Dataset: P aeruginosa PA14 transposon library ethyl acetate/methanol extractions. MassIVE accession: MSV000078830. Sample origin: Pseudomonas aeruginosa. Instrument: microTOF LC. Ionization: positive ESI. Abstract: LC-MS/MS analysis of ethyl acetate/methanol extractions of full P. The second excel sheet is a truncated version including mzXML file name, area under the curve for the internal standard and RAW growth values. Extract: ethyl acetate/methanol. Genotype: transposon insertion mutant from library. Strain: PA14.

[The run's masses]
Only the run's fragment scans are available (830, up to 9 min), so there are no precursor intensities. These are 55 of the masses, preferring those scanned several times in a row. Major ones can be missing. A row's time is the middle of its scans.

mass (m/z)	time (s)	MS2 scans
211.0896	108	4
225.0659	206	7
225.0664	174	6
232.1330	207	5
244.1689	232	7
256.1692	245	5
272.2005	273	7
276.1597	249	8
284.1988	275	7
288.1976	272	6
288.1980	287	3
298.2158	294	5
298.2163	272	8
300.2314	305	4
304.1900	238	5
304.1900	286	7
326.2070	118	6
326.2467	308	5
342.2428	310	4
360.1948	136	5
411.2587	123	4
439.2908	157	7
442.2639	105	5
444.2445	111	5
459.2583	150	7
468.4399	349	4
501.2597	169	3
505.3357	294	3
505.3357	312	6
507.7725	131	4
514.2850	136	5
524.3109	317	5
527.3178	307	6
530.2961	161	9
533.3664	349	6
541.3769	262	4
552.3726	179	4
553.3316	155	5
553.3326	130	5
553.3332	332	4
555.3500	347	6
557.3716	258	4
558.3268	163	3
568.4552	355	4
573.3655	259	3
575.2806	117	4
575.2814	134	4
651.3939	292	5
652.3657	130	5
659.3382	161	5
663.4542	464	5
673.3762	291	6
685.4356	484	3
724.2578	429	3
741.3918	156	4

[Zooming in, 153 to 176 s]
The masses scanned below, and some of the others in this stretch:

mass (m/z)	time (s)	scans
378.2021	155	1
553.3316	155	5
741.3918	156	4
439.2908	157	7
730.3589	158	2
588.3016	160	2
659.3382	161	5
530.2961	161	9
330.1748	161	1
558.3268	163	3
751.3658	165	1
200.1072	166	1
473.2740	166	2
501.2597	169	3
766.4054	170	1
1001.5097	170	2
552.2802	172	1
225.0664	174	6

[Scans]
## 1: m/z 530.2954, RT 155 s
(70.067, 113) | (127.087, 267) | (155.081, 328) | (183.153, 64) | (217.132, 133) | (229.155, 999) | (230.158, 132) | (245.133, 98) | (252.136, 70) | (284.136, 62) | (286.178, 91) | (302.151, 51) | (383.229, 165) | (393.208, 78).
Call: Likely formula C27H39N5O6 ([M+H]+, ion C27H40N5O6+). (p = 0.95). Likely class: Polypeptides.
Candidates for C27H39N5O6 [M+H]+, with the chance of each: CCC(C)C(NC(=O)C1CCCN1C(=O)CNC(=O)C1CCCN1C(=O)C(N)Cc1ccccc1)C(=O)O (0.38); CC(C)CC(NC(=O)C1CCCN1C(=O)CNC(=O)C1CCCN1C(=O)C(N)Cc1ccccc1)C(=O)O (in silico) (0.12); not listed (0.50)
Annotated peaks: 302.151: C16H20N3O3+; 245.133: C19H17+; 229.155: C11H21N2O3+; 217.132: C13H17N2O+; 155.081: C7H11N2O2+; 127.087: C6H11N2O+

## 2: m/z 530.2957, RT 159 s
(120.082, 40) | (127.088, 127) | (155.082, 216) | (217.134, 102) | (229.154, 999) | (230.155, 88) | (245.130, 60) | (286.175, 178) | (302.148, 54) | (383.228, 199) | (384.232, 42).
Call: Likely formula C27H39N5O6 ([M+H]+, ion C27H40N5O6+). (p = 0.99). Likely class: Polypeptides.
Annotated peaks: 229.154: C11H21N2O3+; 217.134: C13H17N2O+; 155.082: C7H11N2O2+; 127.088: C6H11N2O+; 120.082: C8H10N+

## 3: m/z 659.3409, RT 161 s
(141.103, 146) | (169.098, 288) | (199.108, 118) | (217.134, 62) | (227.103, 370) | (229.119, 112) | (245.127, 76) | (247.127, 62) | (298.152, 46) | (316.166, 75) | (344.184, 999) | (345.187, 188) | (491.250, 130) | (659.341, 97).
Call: Likely formula C32H46N6O9 ([M+H]+, ion C32H47N6O9+). (p = 1.00). Likely class: Carboxylic acids and derivatives.
Candidates for C32H46N6O9 [M+H]+, with the chance of each: CC(N)C(=O)N1CCCC1C(=O)NC(Cc1ccccc1)C(=O)N1CCCC1C(=O)NC(CCC(=O)O)C(=O)NC(C(=O)O)C(C)C (in silico) (0.23); not listed (0.77)
Annotated peaks: 659.341: C32H47N6O9+ (precursor); 316.166: C17H22N3O3+; 217.134: C13H17N2O+; 199.108: C9H15N2O3+; 169.098: C8H13N2O2+; 141.103: C7H13N2O+

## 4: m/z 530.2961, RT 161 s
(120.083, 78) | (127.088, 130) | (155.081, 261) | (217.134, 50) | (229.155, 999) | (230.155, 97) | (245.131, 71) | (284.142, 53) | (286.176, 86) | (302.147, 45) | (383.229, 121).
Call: Likely formula C27H39N5O6 ([M+H]+, ion C27H40N5O6+). (p = 0.96). Likely class: Polypeptides.
Candidates for C27H39N5O6 [M+H]+, with the chance of each: CCC(C)C(NC(=O)C1CCCN1C(=O)C(Cc1ccccc1)NC(=O)C1CCCN1C(=O)CN)C(=O)O (0.49); CC(C)CC(NC(=O)C1CCCN1C(=O)C(Cc1ccccc1)NC(=O)C1CCCN1C(=O)CN)C(=O)O (0.21); not listed (0.30)
Annotated peaks: 286.176: C13H24N3O4+; 230.155: C15H20NO+; 229.155: C11H21N2O3+; 217.134: C13H17N2O+; 155.081: C7H11N2O2+; 127.088: C6H11N2O+; 120.083: C8H10N+

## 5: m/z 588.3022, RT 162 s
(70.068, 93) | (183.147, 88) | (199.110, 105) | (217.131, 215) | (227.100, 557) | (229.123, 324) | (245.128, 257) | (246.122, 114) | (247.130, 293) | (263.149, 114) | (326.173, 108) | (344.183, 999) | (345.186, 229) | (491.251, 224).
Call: Likely formula C29H41N5O8 ([M+H]+, ion C29H42N5O8+). (p = 0.92). Likely class: Polypeptides.
Candidates for C29H41N5O8 [M+H]+, with the chance of each: CC(C)C(NC(=O)C(CCC(=O)O)NC(=O)C1CCCN1C(=O)C(Cc1ccccc1)NC(=O)C1CCCN1)C(=O)O (in silico) (0.18); CC(C)C(NC(=O)C(CCC(=O)O)NC(=O)C1CCCN1C(=O)C1CCCN1C(=O)C(N)Cc1ccccc1)C(=O)O (in silico) (0.03); not listed (0.79)
Annotated peaks: 491.251: C24H35N4O7+ (C5H7NO lost); 245.128: C14H17N2O2+; 229.123: C15H17O2+

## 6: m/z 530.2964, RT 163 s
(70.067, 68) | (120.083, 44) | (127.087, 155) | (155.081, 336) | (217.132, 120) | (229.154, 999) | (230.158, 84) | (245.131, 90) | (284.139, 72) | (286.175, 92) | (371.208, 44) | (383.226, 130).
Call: Likely formula C27H39N5O6 ([M+H]+, ion C27H40N5O6+). (p = 0.95). Likely class: Polypeptides.
Candidates for C27H39N5O6 [M+H]+, with the chance of each: CCC(C)C(NC(=O)C1CCCN1C(=O)C(Cc1ccccc1)NC(=O)C1CCCN1C(=O)CN)C(=O)O (0.49); CC(C)CC(NC(=O)C1CCCN1C(=O)C(Cc1ccccc1)NC(=O)C1CCCN1C(=O)CN)C(=O)O (0.21); not listed (0.30)
Annotated peaks: 229.154: C11H21N2O3+; 217.132: C13H17N2O+; 155.081: C7H11N2O2+; 127.087: C6H11N2O+; 70.067: C4H8N+

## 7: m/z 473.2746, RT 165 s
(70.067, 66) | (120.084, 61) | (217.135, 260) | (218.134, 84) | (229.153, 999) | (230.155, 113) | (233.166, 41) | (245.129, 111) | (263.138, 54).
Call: Likely formula C25H36N4O5 ([M+H]+, ion C25H37N4O5+). (p = 0.94). Likely class: Polypeptides.
Candidates for C25H36N4O5 [M+H]+, with the chance of each: CCC(C)C(NC(=O)C1CCCN1C(=O)C(Cc1ccccc1)NC(=O)C1CCCN1)C(=O)O (in silico) (0.19); CC(C)CC(NC(=O)C1CCCN1C(=O)C(Cc1ccccc1)NC(=O)C1CCCN1)C(=O)O (in silico) (0.03); not listed (0.78)
Annotated peaks: 245.129: C14H17N2O2+; 233.166: C14H21N2O+; 229.153: C11H21N2O3+; 217.135: C13H17N2O+; 70.067: C4H8N+

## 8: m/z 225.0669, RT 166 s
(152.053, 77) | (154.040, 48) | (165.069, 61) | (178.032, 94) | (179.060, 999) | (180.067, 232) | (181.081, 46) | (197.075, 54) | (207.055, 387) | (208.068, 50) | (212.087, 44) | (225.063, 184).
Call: Best structure, with high confidence: phenazine-1-carboxylic acid, O=C(O)c1cccc2nc3ccccc3nc12 (C13H8N2O2, [M+H]+). (p = 0.93). Likely class: Diazanaphthalenes.
Candidates for C13H8N2O2 [M+H]+, with the chance of each: phenazine-1-carboxylic acid, O=C(O)c1cccc2nc3ccccc3nc12 (0.93); not listed (0.07)
Annotated peaks: 225.063: C13H9N2O2+ (precursor); 207.055: C13H7N2O+ (H2O lost); 179.060: C12H7N2+ (CH2O2 lost)

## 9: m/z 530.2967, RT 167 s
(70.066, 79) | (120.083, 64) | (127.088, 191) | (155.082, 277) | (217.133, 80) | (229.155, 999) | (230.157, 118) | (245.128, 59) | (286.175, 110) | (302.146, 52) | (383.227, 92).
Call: Likely formula C27H39N5O6 ([M+H]+, ion C27H40N5O6+). (p = 0.97). Likely class: Polypeptides.
Candidates for C27H39N5O6 [M+H]+, with the chance of each: CCC(C)C(NC(=O)C1CCCN1C(=O)C(Cc1ccccc1)NC(=O)C1CCCN1C(=O)CN)C(=O)O (0.49); CC(C)CC(NC(=O)C1CCCN1C(=O)C(Cc1ccccc1)NC(=O)C1CCCN1C(=O)CN)C(=O)O (0.21); not listed (0.30)
Annotated peaks: 245.128: C14H17N2O2+; 229.155: C11H21N2O3+; 217.133: C13H17N2O+; 155.082: C7H11N2O2+; 127.088: C6H11N2O+; 120.083: C8H10N+; 70.066: C4H8N+

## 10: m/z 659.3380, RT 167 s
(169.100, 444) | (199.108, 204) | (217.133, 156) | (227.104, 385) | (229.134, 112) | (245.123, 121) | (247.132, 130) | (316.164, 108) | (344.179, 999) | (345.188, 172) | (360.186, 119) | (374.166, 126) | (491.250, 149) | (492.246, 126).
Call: Likely formula C32H46N6O9 ([M+H]+, ion C32H47N6O9+). (p = 0.92). Likely class: Carboxylic acids and derivatives.
Candidates for C32H46N6O9 [M+H]+, with the chance of each: CC(N)C(=O)N1CCCC1C(=O)NC(Cc1ccccc1)C(=O)N1CCCC1C(=O)NC(CCC(=O)O)C(=O)NC(C(=O)O)C(C)C (in silico) (0.23); not listed (0.77)
Annotated peaks: 374.166: C14H24N5O7+; 360.186: C14H26N5O6+; 229.134: C14H17N2O+; 217.133: C13H17N2O+; 199.108: C9H15N2O3+; 169.100: C13H13+

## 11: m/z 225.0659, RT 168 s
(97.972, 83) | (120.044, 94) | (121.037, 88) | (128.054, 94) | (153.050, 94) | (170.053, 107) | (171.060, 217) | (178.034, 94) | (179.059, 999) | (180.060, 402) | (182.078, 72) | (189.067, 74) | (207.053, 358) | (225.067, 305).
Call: Best structure, with high confidence: phenazine-1-carboxylic acid, O=C(O)c1cccc2nc3ccccc3nc12 (C13H8N2O2, [M+H]+). (p = 0.94). Likely class: Diazanaphthalenes.
Candidates for C13H8N2O2 [M+H]+, with the chance of each: phenazine-1-carboxylic acid, O=C(O)c1cccc2nc3ccccc3nc12 (0.94); not listed (0.06)
Annotated peaks: 225.067: C13H9N2O2+ (precursor); 207.053: C13H7N2O+ (H2O lost); 179.059: C12H7N2+ (CH2O2 lost); 120.044: C7H6NO+ (C6H3NO lost)

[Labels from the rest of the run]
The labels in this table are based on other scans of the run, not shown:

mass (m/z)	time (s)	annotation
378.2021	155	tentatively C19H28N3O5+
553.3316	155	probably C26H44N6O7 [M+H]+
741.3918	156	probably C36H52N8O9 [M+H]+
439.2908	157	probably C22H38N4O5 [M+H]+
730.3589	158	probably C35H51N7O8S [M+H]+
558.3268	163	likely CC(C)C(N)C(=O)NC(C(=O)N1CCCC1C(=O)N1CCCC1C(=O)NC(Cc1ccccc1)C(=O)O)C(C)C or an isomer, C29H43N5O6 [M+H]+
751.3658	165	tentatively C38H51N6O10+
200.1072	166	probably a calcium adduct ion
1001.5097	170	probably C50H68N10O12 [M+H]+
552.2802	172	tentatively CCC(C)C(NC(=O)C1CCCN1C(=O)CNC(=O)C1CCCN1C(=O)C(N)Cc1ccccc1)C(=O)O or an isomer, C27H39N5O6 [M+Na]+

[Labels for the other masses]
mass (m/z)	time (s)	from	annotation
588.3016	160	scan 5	probably C29H41N5O8 [M+H]+
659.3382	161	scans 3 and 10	probably C32H46N6O9 [M+H]+
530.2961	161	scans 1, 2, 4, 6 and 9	probably C27H39N5O6 [M+H]+
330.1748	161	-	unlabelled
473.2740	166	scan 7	probably C25H36N4O5 [M+H]+
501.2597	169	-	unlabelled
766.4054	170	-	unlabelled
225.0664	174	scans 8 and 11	phenazine-1-carboxylic acid, C13H8N2O2 [M+H]+